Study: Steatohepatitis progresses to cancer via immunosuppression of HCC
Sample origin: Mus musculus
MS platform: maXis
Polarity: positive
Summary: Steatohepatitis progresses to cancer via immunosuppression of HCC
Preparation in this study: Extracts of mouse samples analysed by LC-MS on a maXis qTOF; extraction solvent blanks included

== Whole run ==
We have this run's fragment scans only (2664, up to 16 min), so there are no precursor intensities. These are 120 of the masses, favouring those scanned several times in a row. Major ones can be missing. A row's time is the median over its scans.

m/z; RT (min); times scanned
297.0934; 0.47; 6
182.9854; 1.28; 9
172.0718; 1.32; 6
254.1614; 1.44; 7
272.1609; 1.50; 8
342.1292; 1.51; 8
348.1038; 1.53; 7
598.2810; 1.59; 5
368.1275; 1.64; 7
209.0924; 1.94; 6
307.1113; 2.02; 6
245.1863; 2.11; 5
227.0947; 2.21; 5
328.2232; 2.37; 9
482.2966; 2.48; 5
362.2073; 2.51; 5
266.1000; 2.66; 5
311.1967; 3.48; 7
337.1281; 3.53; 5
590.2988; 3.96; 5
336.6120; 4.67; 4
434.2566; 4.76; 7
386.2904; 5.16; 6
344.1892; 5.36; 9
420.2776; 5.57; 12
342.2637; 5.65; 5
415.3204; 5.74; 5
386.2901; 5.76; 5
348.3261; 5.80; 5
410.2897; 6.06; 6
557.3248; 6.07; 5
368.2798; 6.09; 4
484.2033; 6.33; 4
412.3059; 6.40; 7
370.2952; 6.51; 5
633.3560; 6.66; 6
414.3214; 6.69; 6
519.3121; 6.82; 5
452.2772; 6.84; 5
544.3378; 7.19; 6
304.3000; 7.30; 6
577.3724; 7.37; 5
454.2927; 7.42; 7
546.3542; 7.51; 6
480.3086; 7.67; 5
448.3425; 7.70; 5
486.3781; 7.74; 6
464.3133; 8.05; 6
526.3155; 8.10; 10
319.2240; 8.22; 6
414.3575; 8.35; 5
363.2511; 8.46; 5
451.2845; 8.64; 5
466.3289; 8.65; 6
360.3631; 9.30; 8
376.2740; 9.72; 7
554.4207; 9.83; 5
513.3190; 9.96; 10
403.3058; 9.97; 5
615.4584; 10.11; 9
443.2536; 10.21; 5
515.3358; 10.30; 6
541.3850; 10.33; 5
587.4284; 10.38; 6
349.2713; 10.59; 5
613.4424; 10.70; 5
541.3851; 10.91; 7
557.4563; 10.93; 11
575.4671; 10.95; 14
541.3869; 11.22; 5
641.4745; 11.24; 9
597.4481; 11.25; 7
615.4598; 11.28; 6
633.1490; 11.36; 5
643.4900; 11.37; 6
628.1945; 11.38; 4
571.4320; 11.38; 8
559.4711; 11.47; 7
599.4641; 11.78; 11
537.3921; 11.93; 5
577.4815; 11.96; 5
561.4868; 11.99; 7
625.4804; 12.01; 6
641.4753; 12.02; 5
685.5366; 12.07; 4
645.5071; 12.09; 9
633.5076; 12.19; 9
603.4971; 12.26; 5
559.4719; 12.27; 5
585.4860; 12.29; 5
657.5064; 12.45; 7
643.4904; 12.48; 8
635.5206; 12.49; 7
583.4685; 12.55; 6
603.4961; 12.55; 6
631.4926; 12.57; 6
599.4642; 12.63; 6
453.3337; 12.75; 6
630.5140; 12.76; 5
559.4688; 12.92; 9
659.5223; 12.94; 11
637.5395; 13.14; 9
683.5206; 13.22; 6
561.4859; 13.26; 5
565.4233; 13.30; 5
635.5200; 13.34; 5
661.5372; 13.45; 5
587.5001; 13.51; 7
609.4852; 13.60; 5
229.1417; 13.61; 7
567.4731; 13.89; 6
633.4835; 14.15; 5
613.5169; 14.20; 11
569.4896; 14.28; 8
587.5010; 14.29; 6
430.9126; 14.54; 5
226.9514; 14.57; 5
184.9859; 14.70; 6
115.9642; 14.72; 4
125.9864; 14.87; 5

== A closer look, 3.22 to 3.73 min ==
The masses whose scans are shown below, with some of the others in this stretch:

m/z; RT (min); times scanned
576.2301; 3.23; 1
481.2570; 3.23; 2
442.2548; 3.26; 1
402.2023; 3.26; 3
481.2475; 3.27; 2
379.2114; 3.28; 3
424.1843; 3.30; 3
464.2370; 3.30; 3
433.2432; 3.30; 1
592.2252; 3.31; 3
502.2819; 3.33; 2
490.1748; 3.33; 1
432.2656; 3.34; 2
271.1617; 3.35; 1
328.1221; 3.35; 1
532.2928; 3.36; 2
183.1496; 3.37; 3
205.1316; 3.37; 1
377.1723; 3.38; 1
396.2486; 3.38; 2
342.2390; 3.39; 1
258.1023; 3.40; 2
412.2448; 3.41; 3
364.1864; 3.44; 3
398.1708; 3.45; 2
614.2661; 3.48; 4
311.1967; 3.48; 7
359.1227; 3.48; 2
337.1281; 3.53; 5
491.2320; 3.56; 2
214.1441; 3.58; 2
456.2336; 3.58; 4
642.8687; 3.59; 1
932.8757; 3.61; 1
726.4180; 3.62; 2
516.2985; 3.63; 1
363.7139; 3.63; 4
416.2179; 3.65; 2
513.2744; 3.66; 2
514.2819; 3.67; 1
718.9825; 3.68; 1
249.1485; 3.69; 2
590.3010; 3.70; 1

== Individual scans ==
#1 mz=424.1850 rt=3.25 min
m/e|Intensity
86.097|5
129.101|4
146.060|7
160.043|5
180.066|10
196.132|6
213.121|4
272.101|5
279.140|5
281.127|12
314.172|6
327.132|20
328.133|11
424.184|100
Ion C21H27N3NaO5+, likely [M+Na]+ of C21H27N3O5; structure open. Another ion of the same compound would help confirm this.
Annotated peaks:
- 86.097 = C5H12N+
- 129.101 = C6H13N2O+
- 146.060 = C9H8NO+
- 180.066 = C9H10NO3+
- 279.140 = C19H19O2+
- 424.184 = C21H27N3NaO5+ precursor

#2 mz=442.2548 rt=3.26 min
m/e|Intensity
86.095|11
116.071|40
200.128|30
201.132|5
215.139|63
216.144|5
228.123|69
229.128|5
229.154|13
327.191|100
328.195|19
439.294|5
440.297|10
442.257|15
[M+H]+ of C21H35N3O7; a weak lead is COC(=O)CCC(=O)NC(CC(C)C)C(=O)NC(C(=O)N1CCCC1C(=O)O)C(C)C or something close to it. Likely class: Carboxylic acids and derivatives.
Annotated peaks:
- 86.095 = C5H12N+
- 116.071 = C5H10NO2+
- 200.128 = C10H18NO3+
- 215.139 = C10H19N2O3+
- 228.123 = C11H18NO4+
- 229.154 = C11H21N2O3+
- 327.191 = C16H27N2O5+
- 442.257 = C21H36N3O7+ precursor
Ranked candidates for C21H35N3O7 [M+H]+:
- COC(=O)CCC(=O)NC(CC(C)C)C(=O)NC(C(=O)N1CCCC1C(=O)O)C(C)C (11%)
- CC(C)CC(NC(=O)CCCC(=O)O)C(=O)NC(C(=O)N1CCCC1C(=O)O)C(C)C (in silico) (3%)
- not listed (86%)

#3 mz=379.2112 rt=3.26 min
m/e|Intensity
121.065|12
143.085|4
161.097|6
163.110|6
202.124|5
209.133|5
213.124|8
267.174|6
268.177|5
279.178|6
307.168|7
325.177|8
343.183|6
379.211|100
Ion C21H31O6+, likely [M+H]+ of C21H30O6; structure open.
Annotated peaks:
- 121.065 = C8H9O+
- 143.085 = C11H11+
- 161.097 = C11H13O+
- 163.110 = C11H15O+
- 267.174 = C19H23O+
- 279.178 = C13H27O6+
- 307.168 = C21H23O2+
- 325.177 = C21H25O3+
- 379.211 = C21H31O6+ precursor
Ranked candidates for C21H30O6 [M+H]+:
- 6-beta-Hydroxycortisol, CC12CCC(=O)C=C1C(O)CC1C2C(O)CC2(C)C1CCC2(O)C(=O)CO (25%)
- CC12CCC(=O)C=C1CCC1C2C(O)CC2(C)C1CC(O)C2(O)C(=O)CO (5%)
- CC12CCC(=O)CC1C(O)CC1C2C2CC3(C(O)O2)C(C(=O)CO)CCC13 (5%)
- not listed (65%)

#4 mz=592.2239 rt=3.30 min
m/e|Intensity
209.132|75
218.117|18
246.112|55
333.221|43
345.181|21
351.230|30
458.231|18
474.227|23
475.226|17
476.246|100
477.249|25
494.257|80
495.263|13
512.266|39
Ion formula probably C26H42NO10S2+. Likely class: Steroids and steroid derivatives.
Annotated peaks:
- 209.132 = C16H17+
- 218.117 = C13H16NO2+
- 246.112 = C14H16NO3+
- 333.221 = C24H29O+
- 345.181 = C24H25O2+
- 351.230 = C24H31O2+
- 494.257 = C26H40NO6S+
- 512.266 = C26H42NO7S+

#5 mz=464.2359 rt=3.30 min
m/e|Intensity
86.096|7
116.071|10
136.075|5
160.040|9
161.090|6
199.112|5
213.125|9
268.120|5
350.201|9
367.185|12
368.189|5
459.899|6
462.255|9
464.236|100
Elutes with scan 2, and together they fit one molecule, C21H35N3O7, as [M+H]+ there and [M+Na]+ here. [M+Na]+ of C21H35N3O7; a weak lead is COC(=O)CCC(=O)NC(CC(C)C)C(=O)NC(C(=O)N1CCCC1C(=O)O)C(C)C or something close to it. Likely class: Carboxylic acids and derivatives. Another ion of the same compound would help confirm this.
Annotated peaks:
- 86.096 = C5H12N+
- 116.071 = C5H10NO2+
- 136.075 = C8H10NO+
- 160.040 = C9H6NO2+
- 161.090 = C6H13N2O3+
- 199.112 = C14H15O+
- 268.120 = C13H18NO5+
- 350.201 = C16H29N3NaO4+
- 464.236 = C21H35N3NaO7+ precursor

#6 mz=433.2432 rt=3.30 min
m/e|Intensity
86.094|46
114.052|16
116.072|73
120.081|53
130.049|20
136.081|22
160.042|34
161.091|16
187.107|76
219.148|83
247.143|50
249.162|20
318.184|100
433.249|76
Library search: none. No confident formula. Fragments with one fitting formula: 120.081 C8H10N+, 116.072 C5H10NO2+. Possible markers: 120.081 (phenylalanine immonium).

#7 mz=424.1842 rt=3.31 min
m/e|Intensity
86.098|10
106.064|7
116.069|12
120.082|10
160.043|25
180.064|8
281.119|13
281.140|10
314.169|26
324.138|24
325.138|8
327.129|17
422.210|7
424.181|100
Ion formula C21H27N3NaO5+; adduct and structure open. Another ion of the same compound would help confirm this.

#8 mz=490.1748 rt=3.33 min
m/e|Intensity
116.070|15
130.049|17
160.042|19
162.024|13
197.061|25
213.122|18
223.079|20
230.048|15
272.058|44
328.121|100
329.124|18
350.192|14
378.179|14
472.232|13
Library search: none. No confident formula. Losses from the precursor: C6H10O5 to 328.121. Fragments with one fitting formula: 116.070 C5H10NO2+.

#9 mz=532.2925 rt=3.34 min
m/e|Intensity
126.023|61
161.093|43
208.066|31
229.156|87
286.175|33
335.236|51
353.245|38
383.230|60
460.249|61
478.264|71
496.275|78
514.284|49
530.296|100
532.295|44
Ion C26H46NO8S+, likely [M+H]+ of C26H45NO8S; structure open.
Annotated peaks:
- 126.023 = C2H8NO3S+
- 229.156 = C16H21O+
- 335.236 = C24H31O+
- 353.245 = C24H33O2+
- 460.249 = C26H38NO4S+
- 478.264 = C26H40NO5S+
- 496.275 = C26H42NO6S+
- 514.284 = C26H44NO7S+
- 532.295 = C26H46NO8S+ precursor
Ranked candidates for C26H45NO8S [M+H]+:
- CC(CCC(=O)NCCS(=O)(=O)O)C1CCC2C3C(O)CC4C(O)C(O)CCC4(C)C3CC(O)C12C (11%)
- CC(CCC(=O)NCCS(=O)(=O)O)C1CCC2(O)C3C(O)CC4CC(O)CC(O)C4(C)C3CCC12C (8%)
- not listed (81%)

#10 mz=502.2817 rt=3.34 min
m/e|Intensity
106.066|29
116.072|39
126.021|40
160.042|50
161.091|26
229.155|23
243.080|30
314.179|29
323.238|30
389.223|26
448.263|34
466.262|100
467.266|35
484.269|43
[M+H]+ of C25H43NO7S; a weak lead is CC(CC(=O)NCCS(=O)(=O)O)C1CCC2C3C(O)CC4CC(O)CCC4(C)C3CC(O)C12C or something close to it. A better scan would help confirm this.
Annotated peaks:
- 106.066 = C7H8N+
- 126.021 = C2H8NO3S+
- 160.042 = C6H10NO2S+
- 243.080 = C18H11O+
- 314.179 = C16H28NO3S+
- 466.262 = C25H40NO5S+
- 484.269 = C25H42NO6S+
Ranked candidates for C25H43NO7S [M+H]+:
- CC(CC(=O)NCCS(=O)(=O)O)C1CCC2C3C(O)CC4CC(O)CCC4(C)C3CC(O)C12C (14%)
- CC12CCC(O)CC1CC(O)C1C2CC(O)C2(C)C(CCCC(=O)NCCS(=O)(=O)O)CCC12 (8%)
- COC(=O)CCC(C)C1CCC2C3C(NS(=O)(=O)O)C(O)C4CC(O)CCC4(C)C3CCC12C (3%)
- CC(CCC(=O)NCS(=O)(=O)O)C1CCC2C3C(O)CC4CC(O)CCC4(C)C3CC(O)C12C (3%)
- not listed (72%)

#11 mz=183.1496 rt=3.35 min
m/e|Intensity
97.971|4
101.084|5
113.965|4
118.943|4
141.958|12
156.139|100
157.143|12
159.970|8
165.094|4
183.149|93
Ion C10H19N2O+, likely [M+H]+ of C10H18N2O; structure open. A better scan would help confirm this.
Annotated peaks:
- 156.139 = C9H18NO+
- 183.149 = C10H19N2O+ precursor

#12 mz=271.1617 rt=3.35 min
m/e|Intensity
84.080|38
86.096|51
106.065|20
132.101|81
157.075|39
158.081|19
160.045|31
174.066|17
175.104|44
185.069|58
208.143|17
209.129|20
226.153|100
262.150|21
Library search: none. No confident formula. Fragments with one fitting formula: 86.096 C5H12N+, 84.080 C5H10N+. Possible markers: 86.096 (leucine or isoleucine immonium), 84.080 (lysine or pipecolate immonium).

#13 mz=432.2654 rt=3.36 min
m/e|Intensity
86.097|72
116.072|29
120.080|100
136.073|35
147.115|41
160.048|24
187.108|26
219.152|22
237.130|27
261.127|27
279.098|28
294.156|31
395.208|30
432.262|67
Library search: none. No confident formula. Fragments with one fitting formula: 116.072 C5H10NO2+, 86.097 C5H12N+. Possible markers: 86.097 (leucine or isoleucine immonium).

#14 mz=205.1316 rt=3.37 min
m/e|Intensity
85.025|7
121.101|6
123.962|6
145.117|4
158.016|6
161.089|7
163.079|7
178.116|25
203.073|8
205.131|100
Comes out with scan 11, and together they fit one molecule, C10H18N2O, as [M+H]+ there and [M+Na]+ here. The ion is then C10H18N2NaO+.

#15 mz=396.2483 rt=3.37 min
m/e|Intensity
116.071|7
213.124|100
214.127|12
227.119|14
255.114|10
Ion formula probably C20H34N3O5+.
Annotated peaks:
- 116.071 = C5H10NO2+
- 213.124 = C10H17N2O3+

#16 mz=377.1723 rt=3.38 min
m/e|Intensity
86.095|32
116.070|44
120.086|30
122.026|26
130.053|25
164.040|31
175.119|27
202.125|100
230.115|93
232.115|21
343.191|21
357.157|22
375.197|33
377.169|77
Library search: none. No confident formula. Fragments with one fitting formula: 116.070 C5H10NO2+, 86.095 C5H12N+. Possible markers: 86.095 (leucine or isoleucine immonium).

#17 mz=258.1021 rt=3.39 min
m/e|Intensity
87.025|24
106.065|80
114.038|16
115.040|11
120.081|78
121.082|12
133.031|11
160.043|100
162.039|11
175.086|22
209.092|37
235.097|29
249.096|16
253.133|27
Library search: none. No confident formula. Fragments with one fitting formula: 120.081 C8H10N+. Possible markers: 120.081 (phenylalanine immonium).

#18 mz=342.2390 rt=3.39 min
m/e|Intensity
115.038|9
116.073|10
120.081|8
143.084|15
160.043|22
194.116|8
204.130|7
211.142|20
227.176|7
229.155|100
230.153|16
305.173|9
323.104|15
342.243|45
Ion C17H32N3O4+, likely [M+H]+ of C17H31N3O4; structure open. A better scan would help confirm this.
Annotated peaks:
- 115.038 = C5H7O3+
- 120.081 = C8H10N+
- 143.084 = C11H11+
- 194.116 = C11H16NO2+
- 227.176 = C12H23N2O2+
- 229.155 = C11H21N2O3+
- 230.153 = C15H20NO+

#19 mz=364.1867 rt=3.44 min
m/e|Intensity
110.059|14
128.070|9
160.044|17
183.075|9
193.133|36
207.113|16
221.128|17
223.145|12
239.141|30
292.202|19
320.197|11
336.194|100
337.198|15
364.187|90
Ion formula C18H26N3O5+; adduct and structure open.
Annotated peaks:
- 110.059 = C6H8NO+
- 128.070 = C6H10NO2+
- 183.075 = C8H11N2O3+
- 193.133 = C11H17N2O+
- 207.113 = C11H15N2O2+
- 221.128 = C12H17N2O2+
- 223.145 = C12H19N2O2+
- 292.202 = C16H26N3O2+
- 320.197 = C17H26N3O3+
- 336.194 = C17H26N3O4+
- 364.187 = C18H26N3O5+ precursor

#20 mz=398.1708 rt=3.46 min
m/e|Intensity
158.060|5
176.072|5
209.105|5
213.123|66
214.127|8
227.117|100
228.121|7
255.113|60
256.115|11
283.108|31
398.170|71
Ion C21H24N3O5+, likely [M+H]+ of C21H23N3O5; structure open.
Annotated peaks:
- 158.060 = C10H8NO+
- 176.072 = C10H10NO2+
- 213.123 = C10H17N2O3+
- 227.117 = C14H15N2O+
- 255.113 = C15H15N2O2+
- 283.108 = C16H15N2O3+
- 398.170 = C21H24N3O5+ precursor
Ranked candidates for C21H23N3O5 [M+H]+:
- O=C(Cc1c[nH]c2ccccc12)C(=O)N1CCCC1C(=O)N1CCCC1C(=O)O (in silico) (21%)
- not listed (79%)

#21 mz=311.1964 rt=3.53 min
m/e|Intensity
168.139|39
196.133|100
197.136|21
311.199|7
Ion C16H27N2O4+, likely [M+H]+ of C16H26N2O4; structure open.
Annotated peaks:
- 168.139 = C10H18NO+
- 196.133 = C11H18NO2+
- 311.199 = C16H27N2O4+ precursor
Ranked candidates for C16H26N2O4 [M+H]+:
- CC(C)(C)CC(=O)N1CCCC1C(=O)N1CCC(C(=O)O)C1 (13%)
- CCCCCC(=O)N1CCCC1C(=O)N1CCCC1C(=O)O (in silico) (6%)
- not listed (81%)

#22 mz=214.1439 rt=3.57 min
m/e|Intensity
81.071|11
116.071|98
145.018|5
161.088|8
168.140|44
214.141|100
Ion C11H20NO3+, likely [M+H]+ of C11H19NO3; structure open.
Annotated peaks:
- 81.071 = C6H9+
- 116.071 = C5H10NO2+
- 168.140 = C10H18NO+
- 214.141 = C11H20NO3+ precursor
Ranked candidates for C11H19NO3 [M+H]+:
- 1-(4-methylpentanoyl)pyrrolidine-2-carboxylic acid, CC(C)CCC(=O)N1CCCC1C(=O)O (in silico) (10%)
- 1-hexanoylpyrrolidine-2-carboxylic acid, CCCCCC(=O)N1CCCC1C(=O)O (4%)
- not listed (86%)

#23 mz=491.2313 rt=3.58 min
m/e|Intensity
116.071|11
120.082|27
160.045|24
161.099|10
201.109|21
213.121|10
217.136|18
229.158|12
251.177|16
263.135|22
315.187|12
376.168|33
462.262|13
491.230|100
Ion formula probably C24H35N4O5S+. A better scan would help confirm this.
Annotated peaks:
- 116.071 = C5H10NO2+
- 120.082 = C8H10N+
- 161.099 = C8H17OS+
- 217.136 = C10H21N2OS+
- 229.158 = C16H21O+
- 263.135 = C9H19N4O5+
- 491.230 = C24H35N4O5S+ precursor
Ranked candidates for C24H34N4O5S [M+H]+:
- CSCCC(N)C(=O)N1CCCC1C(=O)NC(Cc1ccccc1)C(=O)N1CCCC1C(=O)O (in silico) (8%)
- CSCCC(NC(=O)C1CCCN1)C(=O)NC(Cc1ccccc1)C(=O)N1CCCC1C(=O)O (in silico) (3%)
- not listed (89%)

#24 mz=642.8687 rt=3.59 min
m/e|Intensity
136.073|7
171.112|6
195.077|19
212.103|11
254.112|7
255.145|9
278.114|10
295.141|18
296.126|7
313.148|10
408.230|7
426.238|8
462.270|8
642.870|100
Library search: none. No confident formula.

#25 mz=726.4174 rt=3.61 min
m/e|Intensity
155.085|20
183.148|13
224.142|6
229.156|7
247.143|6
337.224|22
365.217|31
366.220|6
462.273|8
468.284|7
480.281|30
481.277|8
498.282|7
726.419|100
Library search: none. No confident formula.

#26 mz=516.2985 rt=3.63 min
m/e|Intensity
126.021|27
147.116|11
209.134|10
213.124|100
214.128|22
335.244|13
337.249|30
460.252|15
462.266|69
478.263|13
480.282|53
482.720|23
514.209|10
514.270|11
Ion formula C26H46NO7S+; adduct and structure open. Likely class: Steroids and steroid derivatives.
Annotated peaks:
- 126.021 = C2H8NO3S+
- 147.116 = C11H15+
- 335.244 = C17H35O6+
- 337.249 = C24H33O+
- 462.266 = C26H40NO4S+
- 480.282 = C26H42NO5S+

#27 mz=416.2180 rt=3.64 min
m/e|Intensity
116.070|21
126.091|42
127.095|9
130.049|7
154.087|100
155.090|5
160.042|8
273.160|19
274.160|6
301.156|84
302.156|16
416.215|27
Ion C22H30N3O5+, likely [M+H]+ of C22H29N3O5; structure open.
Annotated peaks:
- 116.070 = C5H10NO2+
- 126.091 = C7H12NO+
- 130.049 = C5H8NO3+
- 154.087 = C8H12NO2+
- 273.160 = C16H21N2O2+
- 274.160 = C20H20N+
- 301.156 = C17H21N2O3+
- 302.156 = C21H20NO+
- 416.215 = C22H30N3O5+ precursor

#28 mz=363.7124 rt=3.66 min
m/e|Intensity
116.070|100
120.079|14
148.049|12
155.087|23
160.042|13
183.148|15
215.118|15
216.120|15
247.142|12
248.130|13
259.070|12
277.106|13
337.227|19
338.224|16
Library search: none. No confident formula. Fragments with one fitting formula: 116.070 C5H10NO2+.

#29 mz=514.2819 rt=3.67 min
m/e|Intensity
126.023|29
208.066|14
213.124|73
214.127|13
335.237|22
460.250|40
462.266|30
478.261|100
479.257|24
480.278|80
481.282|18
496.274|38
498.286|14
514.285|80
Ion C26H44NO7S+, likely [M+H]+ of C26H43NO7S; structure open.

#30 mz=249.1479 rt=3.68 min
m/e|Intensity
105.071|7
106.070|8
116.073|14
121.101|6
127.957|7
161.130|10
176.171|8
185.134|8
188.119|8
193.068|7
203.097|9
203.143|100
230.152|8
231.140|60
Ion C15H21O3+, likely [M+H]+ of C15H20O3; structure open.
Annotated peaks:
- 105.071 = C8H9+
- 121.101 = C9H13+
- 185.134 = C14H17+
- 203.143 = C14H19O+
- 231.140 = C15H19O2+

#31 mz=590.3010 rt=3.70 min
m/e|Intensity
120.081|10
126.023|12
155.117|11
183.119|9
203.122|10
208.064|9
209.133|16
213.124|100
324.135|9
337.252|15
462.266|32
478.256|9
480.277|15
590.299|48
Ion C29H44N5O6S+, likely [M+H]+ of C29H43N5O6S; structure open. Likely class: Polypeptides.
Annotated peaks:
- 120.081 = C8H10N+
- 126.023 = C2H8NO3S+
- 155.117 = C8H15N2O+
- 183.119 = C11H19S+
- 203.122 = C9H19N2OS+
- 213.124 = C10H17N2O3+
- 590.299 = C29H44N5O6S+ precursor
Ranked candidates for C29H43N5O6S [M+H]+:
- CSCCC(NC(=O)C(N)C(C)C)C(=O)NC(Cc1ccccc1)C(=O)N1CCCC1C(=O)N1CCCC1C(=O)O (in silico) (10%)
- not listed (90%)

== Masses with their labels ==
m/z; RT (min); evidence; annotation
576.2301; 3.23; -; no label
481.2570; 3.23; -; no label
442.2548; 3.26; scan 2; tentatively COC(=O)CCC(=O)NC(CC(C)C)C(=O)NC(C(=O)N1CCCC1C(=O)O)C(C)C or an isomer, C21H35N3O7 [M+H]+
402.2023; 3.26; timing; probably [M+H]+ of the molecule that gives 424.1843 (C21H27N3O5)
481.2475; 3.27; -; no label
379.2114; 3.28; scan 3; probably C21H30O6 [M+H]+
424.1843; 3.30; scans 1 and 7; probably C21H27N3O5 [M+Na]+
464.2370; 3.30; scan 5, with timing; probably [M+Na]+ of the molecule that gives 442.2548 (C21H35N3O7)
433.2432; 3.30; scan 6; no label
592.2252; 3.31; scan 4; tentatively C26H42NO10S2+
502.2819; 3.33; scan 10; tentatively CC(CC(=O)NCCS(=O)(=O)O)C1CCC2C3C(O)CC4CC(O)CCC4(C)C3CC(O)C12C or an isomer, C25H43NO7S [M+H]+
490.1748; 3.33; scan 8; no label
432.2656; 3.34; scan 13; no label
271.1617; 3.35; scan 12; no label
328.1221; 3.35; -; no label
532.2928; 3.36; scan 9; probably C26H45NO8S [M+H]+
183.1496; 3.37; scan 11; probably C10H18N2O [M+H]+
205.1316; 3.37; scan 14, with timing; probably [M+Na]+ of the molecule that gives 183.1496 (C10H18N2O)
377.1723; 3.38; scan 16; no label
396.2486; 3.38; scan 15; tentatively C20H34N3O5+
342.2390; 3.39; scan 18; probably C17H31N3O4 [M+H]+
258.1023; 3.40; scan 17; no label
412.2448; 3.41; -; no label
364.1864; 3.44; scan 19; C18H26N3O5+
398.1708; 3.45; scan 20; probably C21H23N3O5 [M+H]+
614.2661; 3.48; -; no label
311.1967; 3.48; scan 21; probably C16H26N2O4 [M+H]+
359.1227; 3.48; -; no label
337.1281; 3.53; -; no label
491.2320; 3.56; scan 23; tentatively C24H35N4O5S+
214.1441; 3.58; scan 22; probably C11H19NO3 [M+H]+
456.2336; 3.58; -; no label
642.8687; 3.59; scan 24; no label
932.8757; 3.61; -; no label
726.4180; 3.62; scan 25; no label
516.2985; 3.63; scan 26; C26H46NO7S+
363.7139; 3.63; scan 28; no label
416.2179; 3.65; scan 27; probably C22H29N3O5 [M+H]+
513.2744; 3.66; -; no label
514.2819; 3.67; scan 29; probably C26H43NO7S [M+H]+
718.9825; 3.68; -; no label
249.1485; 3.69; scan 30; probably C15H20O3 [M+H]+
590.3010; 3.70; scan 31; probably C29H43N5O6S [M+H]+

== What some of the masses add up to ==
- At 3.26 min, 2 masses probably come from one molecule, tentatively COC(=O)CCC(=O)NC(CC(C)C)C(=O)NC(C(=O)N1CCCC1C(=O)O)C(C)C or an isomer (C21H35N3O7): 442.2548 [M+H]+ and 464.2370 [M+Na]+.
- At 3.30 min, 2 masses probably come from one molecule, C21H27N3O5: 424.1843 [M+Na]+ and 402.2023 [M+H]+.
- At 3.37 min, 2 masses probably come from one molecule, C10H18N2O: 183.1496 [M+H]+ and 205.1316 [M+Na]+.